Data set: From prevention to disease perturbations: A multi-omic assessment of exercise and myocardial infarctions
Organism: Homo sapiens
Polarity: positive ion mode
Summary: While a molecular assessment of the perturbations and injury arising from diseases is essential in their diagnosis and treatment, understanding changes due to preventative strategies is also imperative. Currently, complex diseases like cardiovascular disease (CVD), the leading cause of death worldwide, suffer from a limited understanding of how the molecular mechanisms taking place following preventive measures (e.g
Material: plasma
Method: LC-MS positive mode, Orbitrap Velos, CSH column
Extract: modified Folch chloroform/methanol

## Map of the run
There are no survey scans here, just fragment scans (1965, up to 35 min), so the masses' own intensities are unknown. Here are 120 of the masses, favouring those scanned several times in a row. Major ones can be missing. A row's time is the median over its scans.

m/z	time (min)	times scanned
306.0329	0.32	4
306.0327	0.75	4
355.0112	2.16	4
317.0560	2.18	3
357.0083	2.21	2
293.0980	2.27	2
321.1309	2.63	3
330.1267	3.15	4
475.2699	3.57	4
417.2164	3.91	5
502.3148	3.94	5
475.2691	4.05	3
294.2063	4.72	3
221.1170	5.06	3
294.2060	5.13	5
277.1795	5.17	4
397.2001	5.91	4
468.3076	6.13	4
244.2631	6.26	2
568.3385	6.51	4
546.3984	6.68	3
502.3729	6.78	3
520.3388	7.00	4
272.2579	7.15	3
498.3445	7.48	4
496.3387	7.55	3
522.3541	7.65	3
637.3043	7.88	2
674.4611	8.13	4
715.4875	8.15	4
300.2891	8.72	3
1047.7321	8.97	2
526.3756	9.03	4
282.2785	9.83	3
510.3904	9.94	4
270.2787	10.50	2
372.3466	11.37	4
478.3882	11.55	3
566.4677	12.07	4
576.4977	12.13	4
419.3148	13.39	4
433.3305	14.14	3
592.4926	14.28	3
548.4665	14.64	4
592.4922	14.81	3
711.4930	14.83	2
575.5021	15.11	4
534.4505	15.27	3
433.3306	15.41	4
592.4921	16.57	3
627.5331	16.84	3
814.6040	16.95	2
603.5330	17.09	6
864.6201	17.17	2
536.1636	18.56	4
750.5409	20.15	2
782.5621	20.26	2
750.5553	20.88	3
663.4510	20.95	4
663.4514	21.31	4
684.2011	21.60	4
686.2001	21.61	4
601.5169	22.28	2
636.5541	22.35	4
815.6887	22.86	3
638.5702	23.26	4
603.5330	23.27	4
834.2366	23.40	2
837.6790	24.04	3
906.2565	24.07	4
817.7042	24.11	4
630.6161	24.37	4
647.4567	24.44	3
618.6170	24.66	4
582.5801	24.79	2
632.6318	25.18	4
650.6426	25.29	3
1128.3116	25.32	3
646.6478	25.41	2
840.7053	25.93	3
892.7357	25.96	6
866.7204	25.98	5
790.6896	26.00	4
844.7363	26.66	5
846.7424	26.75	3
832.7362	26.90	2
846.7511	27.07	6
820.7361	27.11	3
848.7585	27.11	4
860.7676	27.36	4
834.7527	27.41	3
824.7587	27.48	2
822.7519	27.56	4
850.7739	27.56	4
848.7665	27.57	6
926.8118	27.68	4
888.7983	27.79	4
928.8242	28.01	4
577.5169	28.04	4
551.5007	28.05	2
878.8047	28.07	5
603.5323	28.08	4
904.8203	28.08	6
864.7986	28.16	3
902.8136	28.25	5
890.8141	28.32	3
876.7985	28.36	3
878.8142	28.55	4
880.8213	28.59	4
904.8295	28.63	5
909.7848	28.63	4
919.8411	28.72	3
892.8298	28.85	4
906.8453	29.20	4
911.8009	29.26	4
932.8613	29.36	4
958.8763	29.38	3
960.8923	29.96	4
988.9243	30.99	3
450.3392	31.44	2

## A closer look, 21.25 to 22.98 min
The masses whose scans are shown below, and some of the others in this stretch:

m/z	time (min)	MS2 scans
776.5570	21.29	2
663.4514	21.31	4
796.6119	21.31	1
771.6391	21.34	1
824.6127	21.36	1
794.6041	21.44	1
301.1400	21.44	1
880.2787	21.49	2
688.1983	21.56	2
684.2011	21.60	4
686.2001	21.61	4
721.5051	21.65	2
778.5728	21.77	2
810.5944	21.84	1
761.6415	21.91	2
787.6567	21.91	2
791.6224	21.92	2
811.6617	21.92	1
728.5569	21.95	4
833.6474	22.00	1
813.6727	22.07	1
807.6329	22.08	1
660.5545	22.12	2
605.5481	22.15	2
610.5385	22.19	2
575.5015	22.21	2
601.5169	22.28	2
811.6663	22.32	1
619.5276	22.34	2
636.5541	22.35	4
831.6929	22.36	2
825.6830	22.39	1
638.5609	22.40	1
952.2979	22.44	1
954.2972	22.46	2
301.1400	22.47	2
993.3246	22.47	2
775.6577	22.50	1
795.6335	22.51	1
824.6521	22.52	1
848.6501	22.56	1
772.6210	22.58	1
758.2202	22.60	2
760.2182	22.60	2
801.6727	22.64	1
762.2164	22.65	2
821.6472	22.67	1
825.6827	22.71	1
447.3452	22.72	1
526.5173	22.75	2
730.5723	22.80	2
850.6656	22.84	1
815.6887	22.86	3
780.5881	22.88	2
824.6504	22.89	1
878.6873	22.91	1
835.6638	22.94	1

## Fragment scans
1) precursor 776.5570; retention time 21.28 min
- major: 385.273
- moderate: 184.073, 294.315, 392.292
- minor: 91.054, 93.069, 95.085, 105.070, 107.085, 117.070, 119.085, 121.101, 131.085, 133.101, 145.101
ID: Composition C45H79NO7P+; not identified further. Class: Glycerophospholipids.
Assigned peaks:
  91.054: C7H7+
  93.069: C7H9+
  95.085: C7H11+
  105.070: C8H9+
  107.085: C8H11+
  117.070: C9H9+
  119.085: C9H11+
  121.101: C9H13+
  131.085: C10H11+
  133.101: C10H13+
  145.101: C11H13+
  184.073: C5H15NO4P+
  294.315: C20H40N+
  385.273: C25H37O3+
  392.292: C20H43NO4P+

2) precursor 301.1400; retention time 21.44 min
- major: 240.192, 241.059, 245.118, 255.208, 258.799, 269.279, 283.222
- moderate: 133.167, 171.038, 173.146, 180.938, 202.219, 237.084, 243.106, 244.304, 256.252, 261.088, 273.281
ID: Tentative composition C16H22NaO4+.

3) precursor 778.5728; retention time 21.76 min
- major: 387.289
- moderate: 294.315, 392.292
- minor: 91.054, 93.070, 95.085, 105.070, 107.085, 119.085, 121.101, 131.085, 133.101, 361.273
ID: Composition C45H81NO7P+; not identified further. Class: Glycerophospholipids.
Assigned peaks:
  91.054: C7H7+
  93.070: C7H9+
  95.085: C7H11+
  105.070: C8H9+
  107.085: C8H11+
  119.085: C9H11+
  121.101: C9H13+
  131.085: C10H11+
  133.101: C10H13+
  294.315: C20H40N+
  361.273: C23H37O3+
  387.289: C25H39O3+
  392.292: C20H43NO4P+

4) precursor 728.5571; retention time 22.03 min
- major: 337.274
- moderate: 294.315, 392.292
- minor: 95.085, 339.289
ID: Composition C41H79NO7P+; not identified further. Class: Glycerophospholipids.
Assigned peaks:
  95.085: C7H11+
  294.315: C20H40N+
  337.274: C21H37O3+
  339.289: C21H39O3+
  392.292: C20H43NO4P+

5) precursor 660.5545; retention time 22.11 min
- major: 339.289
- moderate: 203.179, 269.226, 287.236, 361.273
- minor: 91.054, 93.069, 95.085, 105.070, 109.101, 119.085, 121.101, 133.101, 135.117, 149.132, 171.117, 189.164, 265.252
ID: Tentative composition C41H74NO5+.
Assigned peaks:
  91.054: C7H7+
  93.069: C7H9+
  95.085: C7H11+
  105.070: C8H9+
  109.101: C8H13+
  119.085: C9H11+
  121.101: C9H13+
  133.101: C10H13+
  135.117: C10H15+
  149.132: C11H17+
  171.117: C13H15+
  189.164: C14H21+
  203.179: C15H23+
  265.252: C18H33O+
  269.226: C20H29+
  287.236: C20H31O+
  339.289: C21H39O3+
  361.273: C23H37O3+

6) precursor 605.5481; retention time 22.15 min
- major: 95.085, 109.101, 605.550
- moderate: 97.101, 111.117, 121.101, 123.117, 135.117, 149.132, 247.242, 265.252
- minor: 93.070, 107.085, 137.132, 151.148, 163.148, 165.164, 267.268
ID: Ion C39H73O4+, likely [M+H-H2O]+ of C39H74O5; structure open. Class: Glycerolipids.
Assigned peaks:
  93.070: C7H9+
  95.085: C7H11+
  97.101: C7H13+
  107.085: C8H11+
  109.101: C8H13+
  111.117: C8H15+
  121.101: C9H13+
  123.117: C9H15+
  135.117: C10H15+
  137.132: C10H17+
  149.132: C11H17+
  151.148: C11H19+
  163.148: C12H19+
  165.164: C12H21+
  247.242: C18H31+
  265.252: C18H33O+
  267.268: C18H35O+
  605.550: precursor

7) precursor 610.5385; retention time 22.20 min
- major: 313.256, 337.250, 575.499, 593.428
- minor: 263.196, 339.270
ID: Composition C37H72NO5+; not identified further. This scan alone may not settle the call. Much of the strong signal is not assigned to this ion.

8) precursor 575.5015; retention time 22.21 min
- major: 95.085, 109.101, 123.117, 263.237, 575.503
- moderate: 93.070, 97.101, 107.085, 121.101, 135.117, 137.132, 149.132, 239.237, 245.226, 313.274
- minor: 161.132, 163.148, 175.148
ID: Composition C37H67O4+; not identified further. Class: Glycerolipids.
Assigned peaks:
  93.070: C7H9+
  95.085: C7H11+
  97.101: C7H13+
  107.085: C8H11+
  109.101: C8H13+
  121.101: C9H13+
  123.117: C9H15+
  135.117: C10H15+
  137.132: C10H17+
  149.132: C11H17+
  161.132: C12H17+
  163.148: C12H19+
  175.148: C13H19+
  239.237: C16H31O+
  245.226: C18H29+
  263.237: C18H31O+
  313.274: C19H37O3+
  575.503: precursor

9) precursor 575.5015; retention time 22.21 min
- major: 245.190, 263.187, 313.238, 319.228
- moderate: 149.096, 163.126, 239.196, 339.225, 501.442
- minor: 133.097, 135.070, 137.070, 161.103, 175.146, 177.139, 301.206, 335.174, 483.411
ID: Tentative composition C37H67O4+.

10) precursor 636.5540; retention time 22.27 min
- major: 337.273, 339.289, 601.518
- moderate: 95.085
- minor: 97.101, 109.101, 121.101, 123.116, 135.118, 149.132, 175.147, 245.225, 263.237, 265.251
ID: The fragments point to diacylglycerol: DG 18:1_18:2, C39H70O5, [M+NH4]+.
Assigned peaks:
  95.085: C7H11+
  97.101: C7H13+
  109.101: C8H13+
  121.101: C9H13+
  123.116: C9H15+
  149.132: C11H17+
  175.147: C13H19+
  263.237: C18H31O+
  337.273: C21H37O3+
  339.289: C21H39O3+
  601.518: C39H69O4+

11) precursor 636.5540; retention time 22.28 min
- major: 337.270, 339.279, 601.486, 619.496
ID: Tentative composition C39H74NO5+. This scan alone may not settle the call. Much of the strong signal is not assigned to this ion.

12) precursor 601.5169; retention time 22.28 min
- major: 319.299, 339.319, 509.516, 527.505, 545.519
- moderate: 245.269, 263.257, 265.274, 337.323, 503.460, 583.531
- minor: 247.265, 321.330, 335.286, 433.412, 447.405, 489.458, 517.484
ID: Appears at about the same time as scan 10, and the two masses fit one molecule, C39H70O5, as [M+NH4]+ there and [M+H-H2O]+ here. That would make the ion C39H69O4+.

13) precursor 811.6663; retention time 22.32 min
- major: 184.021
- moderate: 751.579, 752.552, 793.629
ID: Tentative composition C47H92N2O6P+. This scan alone may not settle the call. Much of the strong signal is not assigned to this ion.

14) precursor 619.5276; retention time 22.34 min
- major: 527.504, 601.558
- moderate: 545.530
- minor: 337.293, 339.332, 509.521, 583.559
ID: Elutes with scan 10, and together they fit one molecule, C39H70O5, as [M+NH4]+ there and [M+H]+ here. The ion is then C39H71O5+.

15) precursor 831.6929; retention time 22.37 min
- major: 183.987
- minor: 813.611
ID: Tentative composition C47H96N2O7P+. This scan alone may not settle the call.

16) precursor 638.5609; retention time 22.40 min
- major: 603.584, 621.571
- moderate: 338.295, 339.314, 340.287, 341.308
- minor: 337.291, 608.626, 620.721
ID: Tentative composition C39H74NO5+. The selected precursor is its M+2 isotope peak.

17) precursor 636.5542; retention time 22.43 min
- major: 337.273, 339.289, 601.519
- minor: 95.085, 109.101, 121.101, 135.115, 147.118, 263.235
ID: [M+NH4]+ of DG 18:1_18:2, C39H70O5 (rule-based lipid annotation). Chain lengths come from the fragments; sn-positions and double-bond positions are open.
Assigned peaks:
  95.085: C7H11+
  109.101: C8H13+
  121.101: C9H13+
  337.273: C21H37O3+
  339.289: C21H39O3+
  601.519: C39H69O4+

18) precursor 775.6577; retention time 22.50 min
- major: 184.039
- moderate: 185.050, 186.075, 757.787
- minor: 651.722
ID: Tentative composition C44H90N2O6P+. The selected precursor is its M+2 isotope peak.

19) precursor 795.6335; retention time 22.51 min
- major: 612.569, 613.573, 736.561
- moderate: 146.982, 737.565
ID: Ion C44H89N2NaO6P+, likely [M+Na]+ of C44H89N2O6P; structure open. Class: Sphingolipids.
Assigned peaks:
  146.982: C2H5NaO4P+
  736.561: C41H80NNaO6P+

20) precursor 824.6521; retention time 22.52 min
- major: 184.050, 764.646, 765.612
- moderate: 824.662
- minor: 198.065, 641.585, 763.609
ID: Tentative composition C48H91NO7P+. This scan alone may not settle the call.
Assigned peaks:
  641.585: C43H77O3+
  764.646: C47H89O5P+•
  765.612: C46H86O6P+
  824.662: precursor

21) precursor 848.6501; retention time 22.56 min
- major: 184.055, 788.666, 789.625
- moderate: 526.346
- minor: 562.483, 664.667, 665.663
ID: Tentative composition C50H91NO7P+. This scan alone may not settle the call. Much of the strong signal is not assigned to this ion.

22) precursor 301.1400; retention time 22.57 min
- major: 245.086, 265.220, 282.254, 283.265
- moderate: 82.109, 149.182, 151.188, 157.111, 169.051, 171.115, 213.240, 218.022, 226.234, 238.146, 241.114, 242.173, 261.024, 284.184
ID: Tentative composition C16H22NaO4+. This scan alone may not settle the call.

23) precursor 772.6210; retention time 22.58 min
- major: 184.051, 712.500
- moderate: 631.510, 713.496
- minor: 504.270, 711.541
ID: Tentative composition C44H87NO7P+. This scan alone may not settle the call.
Assigned peaks:
  184.051: C12H8O2+•

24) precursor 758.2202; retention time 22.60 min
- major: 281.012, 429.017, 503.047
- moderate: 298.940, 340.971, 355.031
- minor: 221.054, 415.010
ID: Likely siloxane background ion. This scan alone may not settle the call.

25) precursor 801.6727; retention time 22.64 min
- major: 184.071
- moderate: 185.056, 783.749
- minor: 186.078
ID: Composition C46H92N2O6P+; not identified further. The selected precursor is its M+2 isotope peak.

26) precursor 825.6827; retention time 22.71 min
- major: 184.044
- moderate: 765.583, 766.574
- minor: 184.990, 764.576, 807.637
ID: Likely the lipid SM 43:3;O2 (C48H93N2O6P, [M+H]+). This scan alone may not settle the call.

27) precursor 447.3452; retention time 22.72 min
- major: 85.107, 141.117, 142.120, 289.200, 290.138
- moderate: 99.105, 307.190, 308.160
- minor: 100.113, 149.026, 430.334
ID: Tentative composition C28H47O4+. Much of the strong signal is not assigned to this ion.

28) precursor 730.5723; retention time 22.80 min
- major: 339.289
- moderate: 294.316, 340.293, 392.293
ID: Composition C41H81NO7P+; not identified further. Class: Glycerophospholipids.
Assigned peaks:
  294.316: C20H40N+
  339.289: C21H39O3+

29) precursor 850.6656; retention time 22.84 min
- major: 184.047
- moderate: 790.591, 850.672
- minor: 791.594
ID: Tentative composition C50H93NO7P+. This scan alone may not settle the call. Much of the strong signal is not assigned to this ion.

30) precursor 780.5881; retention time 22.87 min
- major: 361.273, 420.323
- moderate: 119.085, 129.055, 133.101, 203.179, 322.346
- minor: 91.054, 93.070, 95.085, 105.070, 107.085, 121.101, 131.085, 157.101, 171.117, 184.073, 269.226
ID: Composition C45H83NO7P+; not identified further. Class: Glycerophospholipids.
Assigned peaks:
  91.054: C7H7+
  93.070: C7H9+
  95.085: C7H11+
  105.070: C8H9+
  107.085: C8H11+
  119.085: C9H11+
  121.101: C9H13+
  129.055: C6H9O3+
  131.085: C10H11+
  133.101: C10H13+
  157.101: C12H13+
  171.117: C13H15+
  184.073: C5H15NO4P+
  203.179: C15H23+
  269.226: C20H29+
  322.346: C22H44N+
  361.273: C23H37O3+
  420.323: C22H47NO4P+

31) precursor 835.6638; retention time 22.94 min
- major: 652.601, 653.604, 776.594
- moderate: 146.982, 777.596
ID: Lipid SM 42:2;O2 (C47H93N2O6P, [M+Na]+); chains and positions are not fixed.
Assigned peaks:
  146.982: C2H5NaO4P+
  776.594: C44H84NNaO6P+

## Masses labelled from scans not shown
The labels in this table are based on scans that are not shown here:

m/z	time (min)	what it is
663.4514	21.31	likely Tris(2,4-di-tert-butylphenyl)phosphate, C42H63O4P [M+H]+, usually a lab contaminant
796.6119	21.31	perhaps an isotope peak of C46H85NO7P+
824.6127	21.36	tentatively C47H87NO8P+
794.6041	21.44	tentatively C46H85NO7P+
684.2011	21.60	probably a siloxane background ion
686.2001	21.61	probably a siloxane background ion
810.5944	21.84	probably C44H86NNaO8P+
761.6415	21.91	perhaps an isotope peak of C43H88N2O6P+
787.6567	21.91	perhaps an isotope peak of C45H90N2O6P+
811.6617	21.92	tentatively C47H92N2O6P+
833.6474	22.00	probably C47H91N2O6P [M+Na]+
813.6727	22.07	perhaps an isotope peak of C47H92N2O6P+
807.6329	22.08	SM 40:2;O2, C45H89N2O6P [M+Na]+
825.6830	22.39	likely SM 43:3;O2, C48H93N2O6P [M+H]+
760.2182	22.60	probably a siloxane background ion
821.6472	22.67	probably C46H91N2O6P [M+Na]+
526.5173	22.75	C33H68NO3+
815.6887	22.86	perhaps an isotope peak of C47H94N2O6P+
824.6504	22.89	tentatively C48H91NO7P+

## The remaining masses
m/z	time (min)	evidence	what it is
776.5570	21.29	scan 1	C45H79NO7P+
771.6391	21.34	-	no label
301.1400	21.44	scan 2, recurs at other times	tentatively C16H22NaO4+ (perhaps background, or a peak's tail)
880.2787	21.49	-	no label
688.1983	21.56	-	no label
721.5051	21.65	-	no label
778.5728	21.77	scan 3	C45H81NO7P+
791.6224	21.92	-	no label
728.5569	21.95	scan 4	C41H79NO7P+
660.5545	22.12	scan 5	tentatively C41H74NO5+
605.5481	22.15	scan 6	probably C39H74O5 [M+H-H2O]+
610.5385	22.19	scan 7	probably C37H72NO5+ (the spectrum may be mixed)
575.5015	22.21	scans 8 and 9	C37H67O4+
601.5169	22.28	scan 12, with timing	probably [M+H-H2O]+ of the molecule that gives 636.5541 (DG 18:1_18:2)
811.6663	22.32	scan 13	tentatively C47H92N2O6P+ (the spectrum may be mixed)
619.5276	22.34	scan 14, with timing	probably [M+H]+ of the molecule that gives 636.5541 (DG 18:1_18:2)
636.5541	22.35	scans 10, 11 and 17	DG 18:1_18:2, C39H70O5 [M+NH4]+
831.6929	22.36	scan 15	tentatively C47H96N2O7P+
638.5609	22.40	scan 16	perhaps an isotope peak of C39H74NO5+
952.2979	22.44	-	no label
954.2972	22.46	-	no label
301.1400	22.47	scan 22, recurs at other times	tentatively C16H22NaO4+ (perhaps background, or a peak's tail)
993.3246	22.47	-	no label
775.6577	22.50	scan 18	perhaps an isotope peak of C44H90N2O6P+
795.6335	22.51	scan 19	probably C44H89N2O6P [M+Na]+
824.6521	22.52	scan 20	tentatively C48H91NO7P+
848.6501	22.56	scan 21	tentatively C50H91NO7P+ (the spectrum may be mixed)
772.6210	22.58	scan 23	tentatively C44H87NO7P+
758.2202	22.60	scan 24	probably a siloxane background ion
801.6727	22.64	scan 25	perhaps an isotope peak of C46H92N2O6P+
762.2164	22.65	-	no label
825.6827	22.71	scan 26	likely SM 43:3;O2, C48H93N2O6P [M+H]+
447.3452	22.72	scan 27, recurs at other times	tentatively C28H47O4+ (the spectrum may be mixed) (perhaps background, or a peak's tail)
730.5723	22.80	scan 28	C41H81NO7P+
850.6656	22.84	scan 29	tentatively C50H93NO7P+ (the spectrum may be mixed)
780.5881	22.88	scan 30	C45H83NO7P+
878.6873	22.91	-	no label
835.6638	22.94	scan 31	SM 42:2;O2, C47H93N2O6P [M+Na]+

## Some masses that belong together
- At 22.35 min, 3 masses probably come from one molecule, DG 18:1_18:2 (C39H70O5): 636.5541 [M+NH4]+, 619.5276 [M+H]+ and 601.5169 [M+H-H2O]+.